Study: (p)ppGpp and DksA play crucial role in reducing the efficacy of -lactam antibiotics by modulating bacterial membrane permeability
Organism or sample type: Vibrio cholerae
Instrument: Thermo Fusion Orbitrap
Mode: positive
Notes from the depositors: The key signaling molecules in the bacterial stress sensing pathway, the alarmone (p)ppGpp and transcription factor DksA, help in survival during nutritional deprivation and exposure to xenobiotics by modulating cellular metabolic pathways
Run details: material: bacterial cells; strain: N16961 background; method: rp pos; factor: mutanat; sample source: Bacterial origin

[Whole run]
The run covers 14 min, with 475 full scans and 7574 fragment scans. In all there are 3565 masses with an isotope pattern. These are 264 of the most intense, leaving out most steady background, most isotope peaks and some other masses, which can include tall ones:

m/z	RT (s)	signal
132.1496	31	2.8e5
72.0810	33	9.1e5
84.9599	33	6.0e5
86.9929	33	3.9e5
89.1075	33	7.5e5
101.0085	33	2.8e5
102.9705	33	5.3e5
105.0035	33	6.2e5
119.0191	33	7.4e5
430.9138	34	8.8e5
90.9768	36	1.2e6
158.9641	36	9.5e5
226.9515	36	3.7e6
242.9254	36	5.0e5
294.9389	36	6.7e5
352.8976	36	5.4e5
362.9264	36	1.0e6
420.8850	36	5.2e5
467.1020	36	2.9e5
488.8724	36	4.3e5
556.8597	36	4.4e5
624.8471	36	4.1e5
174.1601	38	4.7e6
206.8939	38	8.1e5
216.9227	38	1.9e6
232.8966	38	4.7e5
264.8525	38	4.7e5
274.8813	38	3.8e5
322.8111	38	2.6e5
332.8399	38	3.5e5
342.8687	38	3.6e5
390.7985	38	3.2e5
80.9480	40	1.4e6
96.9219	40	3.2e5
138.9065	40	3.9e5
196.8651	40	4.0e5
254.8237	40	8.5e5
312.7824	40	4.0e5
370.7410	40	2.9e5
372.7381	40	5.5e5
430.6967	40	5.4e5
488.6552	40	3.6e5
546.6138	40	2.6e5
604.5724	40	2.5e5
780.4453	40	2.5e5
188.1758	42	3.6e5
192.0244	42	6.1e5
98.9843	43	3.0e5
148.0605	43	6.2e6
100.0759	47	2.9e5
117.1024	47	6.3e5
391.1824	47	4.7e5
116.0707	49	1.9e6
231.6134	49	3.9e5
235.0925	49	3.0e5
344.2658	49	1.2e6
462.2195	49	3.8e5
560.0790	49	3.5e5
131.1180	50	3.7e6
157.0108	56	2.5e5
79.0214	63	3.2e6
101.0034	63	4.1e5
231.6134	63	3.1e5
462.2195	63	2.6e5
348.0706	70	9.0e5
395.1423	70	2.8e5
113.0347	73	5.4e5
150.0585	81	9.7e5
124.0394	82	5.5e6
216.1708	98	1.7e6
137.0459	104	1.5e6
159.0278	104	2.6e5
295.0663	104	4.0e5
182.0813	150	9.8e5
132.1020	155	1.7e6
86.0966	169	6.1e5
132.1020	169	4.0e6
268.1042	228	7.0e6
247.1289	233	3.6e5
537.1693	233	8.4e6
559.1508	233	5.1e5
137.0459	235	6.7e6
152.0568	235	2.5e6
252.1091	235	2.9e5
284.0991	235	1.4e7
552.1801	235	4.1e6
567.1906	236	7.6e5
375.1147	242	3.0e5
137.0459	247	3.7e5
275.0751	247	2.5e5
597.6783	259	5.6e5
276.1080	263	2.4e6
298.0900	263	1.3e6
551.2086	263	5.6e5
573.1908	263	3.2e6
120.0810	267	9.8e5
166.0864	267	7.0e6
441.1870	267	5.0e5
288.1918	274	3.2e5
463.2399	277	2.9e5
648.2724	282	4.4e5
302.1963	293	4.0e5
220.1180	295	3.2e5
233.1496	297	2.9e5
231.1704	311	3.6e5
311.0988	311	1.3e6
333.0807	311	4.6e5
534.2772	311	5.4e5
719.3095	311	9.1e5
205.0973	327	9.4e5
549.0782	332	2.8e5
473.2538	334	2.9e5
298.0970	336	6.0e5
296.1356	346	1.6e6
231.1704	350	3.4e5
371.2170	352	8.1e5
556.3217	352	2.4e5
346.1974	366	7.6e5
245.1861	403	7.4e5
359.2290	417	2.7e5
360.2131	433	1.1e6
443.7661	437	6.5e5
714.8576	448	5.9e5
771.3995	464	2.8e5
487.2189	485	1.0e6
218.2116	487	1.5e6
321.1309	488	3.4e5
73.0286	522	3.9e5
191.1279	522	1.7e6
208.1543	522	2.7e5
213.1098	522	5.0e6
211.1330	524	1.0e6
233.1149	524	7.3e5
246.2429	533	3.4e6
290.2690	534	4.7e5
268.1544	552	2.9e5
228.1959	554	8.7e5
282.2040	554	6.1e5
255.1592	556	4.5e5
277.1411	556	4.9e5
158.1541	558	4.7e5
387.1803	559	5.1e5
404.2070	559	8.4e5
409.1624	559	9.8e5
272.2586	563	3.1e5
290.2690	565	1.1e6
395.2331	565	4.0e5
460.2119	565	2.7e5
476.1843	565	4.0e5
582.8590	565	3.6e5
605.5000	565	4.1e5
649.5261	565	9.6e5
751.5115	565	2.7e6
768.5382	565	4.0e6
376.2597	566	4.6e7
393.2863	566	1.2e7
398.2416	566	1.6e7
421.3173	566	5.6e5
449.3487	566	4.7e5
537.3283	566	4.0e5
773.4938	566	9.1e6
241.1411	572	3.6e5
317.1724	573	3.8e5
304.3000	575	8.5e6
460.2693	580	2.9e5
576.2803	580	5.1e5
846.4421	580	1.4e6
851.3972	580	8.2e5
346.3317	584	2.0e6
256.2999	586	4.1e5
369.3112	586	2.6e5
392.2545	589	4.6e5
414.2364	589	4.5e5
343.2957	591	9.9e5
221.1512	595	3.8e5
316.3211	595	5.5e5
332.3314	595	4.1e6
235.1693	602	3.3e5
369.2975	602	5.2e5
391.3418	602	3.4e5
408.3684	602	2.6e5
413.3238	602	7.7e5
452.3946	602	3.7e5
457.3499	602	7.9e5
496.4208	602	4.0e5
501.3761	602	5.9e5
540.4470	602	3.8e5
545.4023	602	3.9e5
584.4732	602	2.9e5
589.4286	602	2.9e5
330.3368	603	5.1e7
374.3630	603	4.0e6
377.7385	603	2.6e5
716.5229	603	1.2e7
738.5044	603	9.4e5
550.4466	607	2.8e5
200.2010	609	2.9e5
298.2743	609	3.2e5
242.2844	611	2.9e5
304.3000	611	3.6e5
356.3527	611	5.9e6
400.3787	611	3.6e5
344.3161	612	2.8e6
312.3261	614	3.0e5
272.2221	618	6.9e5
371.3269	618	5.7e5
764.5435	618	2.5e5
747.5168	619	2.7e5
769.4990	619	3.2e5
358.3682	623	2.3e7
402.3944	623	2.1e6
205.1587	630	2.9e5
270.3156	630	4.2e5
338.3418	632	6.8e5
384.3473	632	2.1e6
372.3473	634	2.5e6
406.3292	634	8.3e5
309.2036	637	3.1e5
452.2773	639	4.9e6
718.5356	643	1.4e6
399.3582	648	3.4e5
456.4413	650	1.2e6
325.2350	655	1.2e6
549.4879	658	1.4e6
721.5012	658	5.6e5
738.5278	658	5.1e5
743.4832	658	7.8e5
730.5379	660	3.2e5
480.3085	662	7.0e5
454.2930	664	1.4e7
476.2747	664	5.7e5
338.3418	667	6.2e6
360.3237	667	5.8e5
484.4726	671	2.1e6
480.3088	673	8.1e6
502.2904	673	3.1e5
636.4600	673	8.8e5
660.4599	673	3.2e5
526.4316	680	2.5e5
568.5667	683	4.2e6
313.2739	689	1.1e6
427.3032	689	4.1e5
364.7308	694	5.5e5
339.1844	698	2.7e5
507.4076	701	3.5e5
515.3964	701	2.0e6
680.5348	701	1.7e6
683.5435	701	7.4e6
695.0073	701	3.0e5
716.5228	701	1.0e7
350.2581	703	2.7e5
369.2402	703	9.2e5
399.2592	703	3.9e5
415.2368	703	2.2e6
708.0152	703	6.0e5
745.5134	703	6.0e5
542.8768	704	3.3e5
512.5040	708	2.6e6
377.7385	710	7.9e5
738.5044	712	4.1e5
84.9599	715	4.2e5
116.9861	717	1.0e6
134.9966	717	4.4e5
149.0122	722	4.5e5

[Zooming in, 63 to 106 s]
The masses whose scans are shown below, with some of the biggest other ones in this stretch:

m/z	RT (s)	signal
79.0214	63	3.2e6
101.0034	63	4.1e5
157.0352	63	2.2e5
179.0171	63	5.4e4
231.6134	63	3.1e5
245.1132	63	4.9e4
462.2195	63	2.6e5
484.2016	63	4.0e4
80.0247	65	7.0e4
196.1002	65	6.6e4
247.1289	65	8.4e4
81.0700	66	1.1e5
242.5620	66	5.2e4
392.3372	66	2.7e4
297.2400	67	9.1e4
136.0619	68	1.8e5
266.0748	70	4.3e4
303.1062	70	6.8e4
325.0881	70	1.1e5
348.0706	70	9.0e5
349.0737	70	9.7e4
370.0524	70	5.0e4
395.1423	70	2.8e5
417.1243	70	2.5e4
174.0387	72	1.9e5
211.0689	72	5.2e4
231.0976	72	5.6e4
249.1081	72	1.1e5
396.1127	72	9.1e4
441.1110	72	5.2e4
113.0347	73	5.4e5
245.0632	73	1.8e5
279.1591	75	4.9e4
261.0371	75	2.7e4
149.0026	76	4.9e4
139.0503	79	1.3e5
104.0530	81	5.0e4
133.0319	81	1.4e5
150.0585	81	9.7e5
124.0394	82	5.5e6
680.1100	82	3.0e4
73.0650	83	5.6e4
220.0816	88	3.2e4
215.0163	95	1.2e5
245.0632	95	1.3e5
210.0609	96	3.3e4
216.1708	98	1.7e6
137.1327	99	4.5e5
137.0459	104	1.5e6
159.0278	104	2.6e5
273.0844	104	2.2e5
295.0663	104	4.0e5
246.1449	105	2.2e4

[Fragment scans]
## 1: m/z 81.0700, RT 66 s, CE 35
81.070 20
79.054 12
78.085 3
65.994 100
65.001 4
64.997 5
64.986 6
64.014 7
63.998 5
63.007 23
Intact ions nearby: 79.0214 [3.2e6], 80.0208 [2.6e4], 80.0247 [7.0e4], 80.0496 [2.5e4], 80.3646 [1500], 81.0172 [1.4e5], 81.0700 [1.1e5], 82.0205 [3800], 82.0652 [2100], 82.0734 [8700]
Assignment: Ion formula probably C6H9+. This scan alone may not settle the call. Some main peaks are unassigned, so the spectrum may be mixed. The spectrum may be mixed.

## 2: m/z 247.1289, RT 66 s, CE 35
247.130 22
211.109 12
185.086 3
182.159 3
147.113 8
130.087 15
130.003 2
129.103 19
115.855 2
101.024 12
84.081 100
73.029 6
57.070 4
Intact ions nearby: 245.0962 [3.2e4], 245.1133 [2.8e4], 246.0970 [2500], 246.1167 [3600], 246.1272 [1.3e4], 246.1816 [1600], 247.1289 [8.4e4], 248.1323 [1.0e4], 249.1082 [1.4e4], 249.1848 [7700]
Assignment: [M+H]+ of C10H18N2O5, probably 6-amino-2-(3-carboxypropanoylamino)hexanoic acid, NCCCCC(NC(=O)CCC(=O)O)C(=O)O. Estimated probability 0.71. Likely class: Carboxylic acids and derivatives.
Peaks: 73.029 = C3H5O2+; 84.081 = C5H10N+; 101.024 = C4H5O3+; 129.103 = C6H13N2O+; 130.087 = C6H12NO2+; 147.113 = C6H15N2O2+; 211.109 = C10H15N2O3+; 247.130 = C10H19N2O5+ precursor
Candidates for C10H18N2O5 [M+H]+, with the chance of each: 71% 6-amino-2-(3-carboxypropanoylamino)hexanoic acid, NCCCCC(NC(=O)CCC(=O)O)C(=O)O; 29% something else

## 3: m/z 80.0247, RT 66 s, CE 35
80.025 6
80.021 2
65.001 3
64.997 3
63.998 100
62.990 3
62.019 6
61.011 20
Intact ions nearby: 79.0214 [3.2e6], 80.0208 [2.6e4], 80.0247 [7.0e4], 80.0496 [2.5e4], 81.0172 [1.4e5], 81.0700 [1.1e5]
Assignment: [M+H]+ of C2H6OS, probably Dimethyl sulfoxide, C[S+](C)[O-]. The selected precursor is its M+1 isotope peak. Estimated probability 0.84.

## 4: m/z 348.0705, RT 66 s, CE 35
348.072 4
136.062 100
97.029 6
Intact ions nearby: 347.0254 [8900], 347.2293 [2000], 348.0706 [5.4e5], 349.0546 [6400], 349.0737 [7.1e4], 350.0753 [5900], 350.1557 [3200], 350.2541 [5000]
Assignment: Tentatively adenosine 5'-monophosphate, Nc1ncnc2c1ncn2C1OC(COP(=O)(O)O)C(O)C1O or a related isomer (C10H14N5O7P, [M+H]+). Estimated probability 0.64.
Peaks: 97.029 = C5H5O2+; 136.062 = C5H6N5+; 348.072 = C10H15N5O7P+ precursor
Candidates, with the chance of each: 41% adenosine 5'-monophosphate, Nc1ncnc2c1ncn2C1OC(COP(=O)(O)O)C(O)C1O as [M+H]+; 8% 2'-Adenylic acid, Nc1ncnc2c1ncn2C1OC(CO)C(O)C1OP(=O)(O)O as [M+H]+; 5% 3'-AMP, Nc1ncnc2c1ncn2C1OC(CO)C(OP(=O)(O)O)C1O as [M+H]+; 4% Alpha-adenosine monophosphate, Nc1ncnc2ncn(C3OC(COP(=O)(O)O)C(O)C3O)c12 as [M+H]+; 3% Nc1ncnc2c1ncn2C1OC(CO)C(O[P+](O)(O)O)C1O as [M]+; 39% something else

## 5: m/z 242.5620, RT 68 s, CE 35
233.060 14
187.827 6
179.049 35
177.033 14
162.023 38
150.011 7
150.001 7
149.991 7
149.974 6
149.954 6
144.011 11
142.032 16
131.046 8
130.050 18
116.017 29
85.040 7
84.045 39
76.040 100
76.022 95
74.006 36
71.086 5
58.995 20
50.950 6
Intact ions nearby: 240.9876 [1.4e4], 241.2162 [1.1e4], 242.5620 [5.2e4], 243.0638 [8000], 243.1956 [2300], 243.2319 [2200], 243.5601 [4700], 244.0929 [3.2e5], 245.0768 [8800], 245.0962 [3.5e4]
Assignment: No annotation.

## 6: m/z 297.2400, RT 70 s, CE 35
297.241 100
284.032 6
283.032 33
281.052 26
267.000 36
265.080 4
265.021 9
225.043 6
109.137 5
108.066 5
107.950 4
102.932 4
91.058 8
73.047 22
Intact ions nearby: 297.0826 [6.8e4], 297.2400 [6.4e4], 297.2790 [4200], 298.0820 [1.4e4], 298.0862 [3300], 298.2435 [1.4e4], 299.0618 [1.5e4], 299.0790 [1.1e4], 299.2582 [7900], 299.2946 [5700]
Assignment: The ion is C16H34NaO3+. This ion alone may not settle the call. Some main peaks are unassigned, so the spectrum may be mixed. The spectrum may be mixed.

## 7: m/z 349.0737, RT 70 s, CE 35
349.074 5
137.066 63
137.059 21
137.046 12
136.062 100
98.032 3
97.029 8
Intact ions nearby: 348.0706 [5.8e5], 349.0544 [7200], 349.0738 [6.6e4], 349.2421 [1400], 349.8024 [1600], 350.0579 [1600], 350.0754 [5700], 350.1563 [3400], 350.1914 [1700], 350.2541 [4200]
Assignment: Tentatively adenosine 5'-monophosphate, Nc1ncnc2c1ncn2C1OC(COP(=O)(O)O)C(O)C1O or a related isomer (C10H14N5O7P, [M+H]+). The selected precursor is its M+1 isotope peak. Estimated probability 0.59.

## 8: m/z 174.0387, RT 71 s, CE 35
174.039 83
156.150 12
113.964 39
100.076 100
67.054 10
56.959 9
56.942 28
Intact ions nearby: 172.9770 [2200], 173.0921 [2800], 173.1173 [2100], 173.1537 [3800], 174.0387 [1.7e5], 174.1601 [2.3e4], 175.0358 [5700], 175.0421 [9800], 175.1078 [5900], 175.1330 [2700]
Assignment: The ion is C5H5N5NaO+. This ion alone may not settle the call. Some main peaks are unassigned, so the spectrum may be mixed.

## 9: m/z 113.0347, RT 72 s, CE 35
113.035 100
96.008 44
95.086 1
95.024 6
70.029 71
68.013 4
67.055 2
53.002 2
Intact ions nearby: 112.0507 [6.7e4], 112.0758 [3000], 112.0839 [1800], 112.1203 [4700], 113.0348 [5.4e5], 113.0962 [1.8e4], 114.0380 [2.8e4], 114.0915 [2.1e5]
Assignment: [M+H]+ of C4H4N2O2; probably Uracil, O=c1cc[nH]c(=O)[nH]1 or a near isomer. Estimated probability 0.81. Likely class: Diazines.
Peaks: 68.013 = C3H2NO+; 70.029 = C3H4NO+; 95.024 = C4H3N2O+; 96.008 = C4H2NO2+; 113.035 = C4H5N2O2+ precursor
Candidates for C4H4N2O2 [M+H]+, with the chance of each: 47% Uracil, O=c1cc[nH]c(=O)[nH]1; 53% something else

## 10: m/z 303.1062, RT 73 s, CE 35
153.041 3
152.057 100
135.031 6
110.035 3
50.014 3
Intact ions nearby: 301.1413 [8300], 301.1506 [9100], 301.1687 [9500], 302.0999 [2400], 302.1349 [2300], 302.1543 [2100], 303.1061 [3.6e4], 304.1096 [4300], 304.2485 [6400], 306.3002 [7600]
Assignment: Appears at about the same time as scan 8, and the two masses fit one molecule, C5H5N5O, as [M+Na]+ there and [2M+H]+ here. The ion is then C10H11N10O2+.
Peaks: 135.031 = C5H3N4O+; 152.057 = C5H6N5O+

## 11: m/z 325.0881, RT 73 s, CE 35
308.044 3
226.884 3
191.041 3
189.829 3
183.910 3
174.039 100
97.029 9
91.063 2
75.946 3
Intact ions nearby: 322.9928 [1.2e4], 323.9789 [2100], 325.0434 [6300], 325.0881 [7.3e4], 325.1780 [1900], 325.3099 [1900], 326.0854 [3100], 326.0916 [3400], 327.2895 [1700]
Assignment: Comes out with scan 8, and together they fit one molecule, C5H5N5O, as [M+Na]+ there and [2M+Na]+ here. That would make the ion C10H10N10NaO2+.
Peaks: 174.039 = C5H5N5NaO+

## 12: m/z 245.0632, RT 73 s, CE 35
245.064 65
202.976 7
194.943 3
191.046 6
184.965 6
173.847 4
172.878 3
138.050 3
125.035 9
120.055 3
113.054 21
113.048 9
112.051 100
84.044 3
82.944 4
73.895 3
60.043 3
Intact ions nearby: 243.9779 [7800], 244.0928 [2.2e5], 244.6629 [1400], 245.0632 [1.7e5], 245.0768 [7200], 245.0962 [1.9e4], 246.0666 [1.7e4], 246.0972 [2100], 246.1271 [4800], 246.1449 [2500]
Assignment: By mass alone: 125.035 C5H5N2O2+, 112.051 C4H6N3O+. Tentative formulas, best first: C6H9N6O5+, score 0.16.

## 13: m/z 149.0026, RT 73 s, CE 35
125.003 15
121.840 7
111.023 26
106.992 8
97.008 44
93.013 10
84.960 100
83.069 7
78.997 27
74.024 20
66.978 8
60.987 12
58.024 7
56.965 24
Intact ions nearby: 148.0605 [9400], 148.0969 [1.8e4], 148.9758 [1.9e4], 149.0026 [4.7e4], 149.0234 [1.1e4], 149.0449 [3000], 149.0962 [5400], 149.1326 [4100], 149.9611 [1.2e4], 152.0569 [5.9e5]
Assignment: Reads as calcium adduct ion (CaC5H5N2O+). Estimated probability 0.70.

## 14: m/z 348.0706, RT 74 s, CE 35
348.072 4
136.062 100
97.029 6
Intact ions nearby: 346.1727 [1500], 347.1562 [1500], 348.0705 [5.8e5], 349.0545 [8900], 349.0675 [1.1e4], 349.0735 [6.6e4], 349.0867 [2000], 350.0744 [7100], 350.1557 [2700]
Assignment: Tentatively adenosine 5'-monophosphate, Nc1ncnc2c1ncn2C1OC(COP(=O)(O)O)C(O)C1O or a related isomer (C10H14N5O7P, [M+H]+). This scan alone may not settle the call. Estimated probability 0.57.
Peaks: 97.029 = C5H5O2+; 136.062 = C5H6N5+; 348.072 = C10H15N5O7P+ precursor
Candidates, with the chance of each: 37% adenosine 5'-monophosphate, Nc1ncnc2c1ncn2C1OC(COP(=O)(O)O)C(O)C1O as [M+H]+; 10% 2'-Adenylic acid, Nc1ncnc2c1ncn2C1OC(CO)C(O)C1OP(=O)(O)O as [M+H]+; 4% 3'-AMP, Nc1ncnc2c1ncn2C1OC(CO)C(OP(=O)(O)O)C1O as [M+H]+; 3% Alpha-adenosine monophosphate, Nc1ncnc2ncn(C3OC(COP(=O)(O)O)C(O)C3O)c12 as [M+H]+; 3% Nc1ncnc2c1ncn2C1OC(CO)C(O[P+](O)(O)O)C1O as [M]+; 43% something else

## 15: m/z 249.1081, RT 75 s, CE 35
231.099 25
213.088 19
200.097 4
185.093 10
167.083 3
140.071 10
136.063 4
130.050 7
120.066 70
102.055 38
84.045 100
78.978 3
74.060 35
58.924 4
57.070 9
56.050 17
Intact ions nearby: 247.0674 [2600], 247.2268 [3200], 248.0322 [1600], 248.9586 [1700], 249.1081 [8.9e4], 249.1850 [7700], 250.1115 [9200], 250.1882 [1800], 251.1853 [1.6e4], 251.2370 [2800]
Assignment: [M+H]+ of C9H16N2O6, probably gamma-glutamylthreonine, CC(O)C(NC(=O)CCC(N)C(=O)O)C(=O)O. Estimated probability 0.76. Likely class: Carboxylic acids and derivatives.
Peaks: 56.050 = C3H6N+; 57.070 = C4H9+; 74.060 = C3H8NO+; 84.045 = C4H6NO+; 102.055 = C4H8NO2+; 120.066 = C4H10NO3+; 130.050 = C5H8NO3+; 140.071 = C7H10NO2+; 185.093 = C8H13N2O3+; 213.088 = C9H13N2O4+; 231.099 = C9H15N2O5+
Candidates for C9H16N2O6 [M+H]+, with the chance of each: 76% gamma-glutamylthreonine, CC(O)C(NC(=O)CCC(N)C(=O)O)C(=O)O; 24% something else

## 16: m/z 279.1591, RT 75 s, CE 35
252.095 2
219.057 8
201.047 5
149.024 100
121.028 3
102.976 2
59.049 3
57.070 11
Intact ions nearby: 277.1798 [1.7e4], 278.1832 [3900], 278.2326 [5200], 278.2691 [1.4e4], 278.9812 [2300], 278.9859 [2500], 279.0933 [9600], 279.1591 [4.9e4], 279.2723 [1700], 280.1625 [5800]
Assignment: [M+H]+ of C16H22O4; probably Dibutyl phthalate, CCCCOC(=O)c1ccccc1C(=O)OCCCC or a near isomer. Estimated probability 0.81. Likely class: Benzene and substituted derivatives.
Peaks: 57.070 = C4H9+; 149.024 = C8H5O3+

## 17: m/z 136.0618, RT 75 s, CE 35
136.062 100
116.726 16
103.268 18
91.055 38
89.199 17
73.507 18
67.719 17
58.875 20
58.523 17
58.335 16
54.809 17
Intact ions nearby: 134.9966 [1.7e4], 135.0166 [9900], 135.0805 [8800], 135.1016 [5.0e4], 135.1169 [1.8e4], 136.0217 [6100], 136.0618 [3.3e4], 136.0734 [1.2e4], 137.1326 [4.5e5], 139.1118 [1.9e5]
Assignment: Elutes with scan 4, whose fragments include this mass, so it may be a piece broken off in the ion source. Going by this scan only: Ion formula probably C5H6N5+. This scan alone may not settle the call. Some main peaks are unassigned, so the spectrum may be mixed.

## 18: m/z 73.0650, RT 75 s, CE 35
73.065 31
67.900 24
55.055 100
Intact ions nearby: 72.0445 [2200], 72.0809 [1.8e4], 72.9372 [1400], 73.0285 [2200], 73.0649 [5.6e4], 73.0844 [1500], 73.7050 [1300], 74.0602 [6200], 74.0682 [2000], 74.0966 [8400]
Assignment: Ion formula probably C4H9O+. Estimated probability 0.73.
Peaks: 55.055 = C4H7+; 73.065 = C4H9O+ precursor
Candidates for C4H8O [M+H]+, with the chance of each: 14% 2-methylpropanal, CC(C)C=O; 7% Butanone, CCC(C)=O; 4% Butanal, CCCC=O; 75% something else

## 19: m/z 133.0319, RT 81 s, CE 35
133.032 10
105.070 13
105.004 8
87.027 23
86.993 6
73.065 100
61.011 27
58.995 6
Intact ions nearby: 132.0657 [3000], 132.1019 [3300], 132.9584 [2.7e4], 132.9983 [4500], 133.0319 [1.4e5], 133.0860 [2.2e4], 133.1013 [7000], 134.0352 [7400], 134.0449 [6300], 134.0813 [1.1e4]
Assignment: The ion is C5H9O2S+. Estimated probability 0.99.
Peaks: 58.995 = C2H3S+; 61.011 = C2H5S+; 73.065 = C4H9O+; 87.027 = C4H7S+; 133.032 = C5H9O2S+ precursor

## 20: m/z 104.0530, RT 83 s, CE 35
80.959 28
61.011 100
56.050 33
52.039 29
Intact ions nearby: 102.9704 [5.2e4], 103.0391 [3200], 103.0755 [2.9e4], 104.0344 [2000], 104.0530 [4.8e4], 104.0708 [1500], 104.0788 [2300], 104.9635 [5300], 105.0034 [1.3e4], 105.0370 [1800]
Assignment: The ion is C4H10NS+. Possibly formed in the source. Estimated probability 0.99.
Peaks: 56.050 = C3H6N+; 61.011 = C2H5S+

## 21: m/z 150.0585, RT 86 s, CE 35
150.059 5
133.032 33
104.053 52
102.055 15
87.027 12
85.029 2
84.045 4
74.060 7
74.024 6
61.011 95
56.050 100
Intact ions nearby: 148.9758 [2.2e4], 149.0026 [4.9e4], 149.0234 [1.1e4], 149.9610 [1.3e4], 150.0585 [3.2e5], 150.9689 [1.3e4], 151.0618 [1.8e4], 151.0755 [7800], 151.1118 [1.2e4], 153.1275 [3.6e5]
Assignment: Putatively Methionine (C5H11NO2S, [M+H]+): S(C)CCC(N)C(=O)O. (Organic acids and derivatives / Carboxylic acids and derivatives).
Peaks: 56.050 = C3H6N+; 61.011 = C2H5S+; 74.024 = C2H4NO2+; 74.060 = C3H8NO+; 84.045 = C4H6NO+; 85.029 = C4H5O2+; 87.027 = C4H7S+; 102.055 = C4H8NO2+; 104.053 = C4H10NS+; 133.032 = C5H9O2S+; 150.059 = C5H12NO2S+ precursor

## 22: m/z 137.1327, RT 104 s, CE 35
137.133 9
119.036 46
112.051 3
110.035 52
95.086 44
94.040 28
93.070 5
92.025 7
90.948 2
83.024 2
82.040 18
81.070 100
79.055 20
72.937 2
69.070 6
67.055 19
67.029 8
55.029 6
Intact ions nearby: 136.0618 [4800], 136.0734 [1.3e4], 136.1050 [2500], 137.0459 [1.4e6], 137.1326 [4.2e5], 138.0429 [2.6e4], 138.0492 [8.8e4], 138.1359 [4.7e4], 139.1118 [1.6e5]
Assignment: The ion is C10H17+. Estimated probability 0.97.
Peaks: 67.055 = C5H7+; 69.070 = C5H9+; 79.055 = C6H7+; 81.070 = C6H9+; 93.070 = C7H9+; 95.086 = C7H11+; 137.133 = C10H17+ precursor

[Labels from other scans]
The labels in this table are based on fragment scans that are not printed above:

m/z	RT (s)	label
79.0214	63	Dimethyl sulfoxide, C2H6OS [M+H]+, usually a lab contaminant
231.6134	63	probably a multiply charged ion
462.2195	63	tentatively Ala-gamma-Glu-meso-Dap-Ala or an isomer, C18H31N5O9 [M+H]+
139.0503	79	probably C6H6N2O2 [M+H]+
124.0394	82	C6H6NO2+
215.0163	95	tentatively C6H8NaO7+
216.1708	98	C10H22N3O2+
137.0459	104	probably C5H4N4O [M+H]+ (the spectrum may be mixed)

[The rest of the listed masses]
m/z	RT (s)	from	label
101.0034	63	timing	probably [M+Na]+ of the molecule that gives 79.0214 (Dimethyl sulfoxide), usually a lab contaminant
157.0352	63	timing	probably [2M+H]+ of the molecule that gives 79.0214 (Dimethyl sulfoxide), usually a lab contaminant
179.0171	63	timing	probably [2M+Na]+ of the molecule that gives 79.0214 (Dimethyl sulfoxide), usually a lab contaminant
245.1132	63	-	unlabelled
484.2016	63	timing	probably [M+Na]+ of the molecule that gives 462.2195 (tentatively Ala-gamma-Glu-meso-Dap-Ala or an isomer)
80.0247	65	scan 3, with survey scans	probably an isotope peak of 79.0214
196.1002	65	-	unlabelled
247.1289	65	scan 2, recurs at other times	likely 6-amino-2-(3-carboxypropanoylamino)hexanoic acid, C10H18N2O5 [M+H]+ (perhaps background, or a peak's tail)
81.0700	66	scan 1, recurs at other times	tentatively C6H9+ (the spectrum may be mixed) (perhaps background, or a peak's tail)
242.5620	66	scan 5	unlabelled
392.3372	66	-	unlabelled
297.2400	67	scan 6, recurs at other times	probably C16H34NaO3+ (the spectrum may be mixed) (perhaps background, or a peak's tail)
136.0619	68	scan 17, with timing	C5H6N5+, probably an in-source fragment of the molecule that gives 348.0706 (tentatively adenosine 5'-monophosphate or an isomer)
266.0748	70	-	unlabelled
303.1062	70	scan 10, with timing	probably [2M+H]+ of the molecule that gives 174.0387 (C5H5N5O)
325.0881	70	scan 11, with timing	probably [2M+Na]+ of the molecule that gives 174.0387 (C5H5N5O)
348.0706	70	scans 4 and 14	tentatively adenosine 5'-monophosphate or an isomer, C10H14N5O7P [M+H]+
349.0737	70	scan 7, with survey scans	probably an isotope peak of 348.0706
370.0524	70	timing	probably [M+Na]+ of the molecule that gives 348.0706 (tentatively adenosine 5'-monophosphate or an isomer)
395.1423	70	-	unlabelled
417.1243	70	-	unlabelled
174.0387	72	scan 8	probably C5H5N5NaO+ (the spectrum may be mixed), which with 303.1062 and 325.0881 fits [M+Na]+ of C5H5N5O
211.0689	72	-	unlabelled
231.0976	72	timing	probably [M+H-H2O]+ of the molecule that gives 249.1081 (likely gamma-glutamylthreonine)
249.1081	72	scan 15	likely gamma-glutamylthreonine, C9H16N2O6 [M+H]+
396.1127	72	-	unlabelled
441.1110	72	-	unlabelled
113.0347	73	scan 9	likely Uracil or an isomer, C4H4N2O2 [M+H]+
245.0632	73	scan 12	unlabelled
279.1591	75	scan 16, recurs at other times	likely Dibutyl phthalate or an isomer, C16H22O4 [M+H]+, usually a lab contaminant (perhaps background, or a peak's tail)
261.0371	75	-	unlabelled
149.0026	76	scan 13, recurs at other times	probably a calcium adduct ion (perhaps background, or a peak's tail)
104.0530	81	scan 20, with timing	C4H10NS+, probably an in-source fragment of the molecule that gives 150.0585 (putatively Methionine)
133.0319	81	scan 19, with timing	probably [M+H-NH3]+ of the molecule that gives 150.0585 (putatively Methionine)
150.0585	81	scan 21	putatively Methionine, C5H11NO2S [M+H]+
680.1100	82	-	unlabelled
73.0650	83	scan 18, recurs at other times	tentatively C4H9O+ (perhaps background, or a peak's tail)
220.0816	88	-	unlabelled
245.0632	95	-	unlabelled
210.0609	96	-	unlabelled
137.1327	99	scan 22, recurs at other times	C10H17+ (perhaps background, or a peak's tail)
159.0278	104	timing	probably [M+Na]+ of the molecule that gives 137.0459 (C5H4N4O)
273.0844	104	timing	probably [2M+H]+ of the molecule that gives 137.0459 (C5H4N4O)
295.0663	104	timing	probably [2M+Na]+ of the molecule that gives 137.0459 (C5H4N4O)
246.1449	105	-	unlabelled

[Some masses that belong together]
- At 63 s, 4 masses probably come from one molecule, Dimethyl sulfoxide (C2H6OS), usually a lab contaminant: 79.0214 [M+H]+, 101.0034 [M+Na]+, 157.0352 [2M+H]+ and 179.0171 [2M+Na]+.
- At 63 s, 2 masses probably come from one molecule, tentatively Ala-gamma-Glu-meso-Dap-Ala or an isomer (C18H31N5O9): 462.2195 [M+H]+ and 484.2016 [M+Na]+.
- At 70 s, 3 masses probably come from one molecule, tentatively adenosine 5'-monophosphate or an isomer (C10H14N5O7P): 348.0706 [M+H]+, 370.0524 [M+Na]+ and 136.0619 fragment.
- At 72 s, 2 masses probably come from one molecule, likely gamma-glutamylthreonine (C9H16N2O6): 249.1081 [M+H]+ and 231.0976 [M+H-H2O]+.
- At 72 s, 3 masses probably come from one molecule, C5H5N5O: 174.0387 [M+Na]+, 303.1062 [2M+H]+ and 325.0881 [2M+Na]+.
- At 81 s, 3 masses probably come from one molecule, putatively Methionine (C5H11NO2S): 150.0585 [M+H]+, 133.0319 [M+H-NH3]+ and 104.0530 fragment.
- At 104 s, 4 masses probably come from one molecule, C5H4N4O: 137.0459 [M+H]+, 159.0278 [M+Na]+, 273.0844 [2M+H]+ and 295.0663 [2M+Na]+.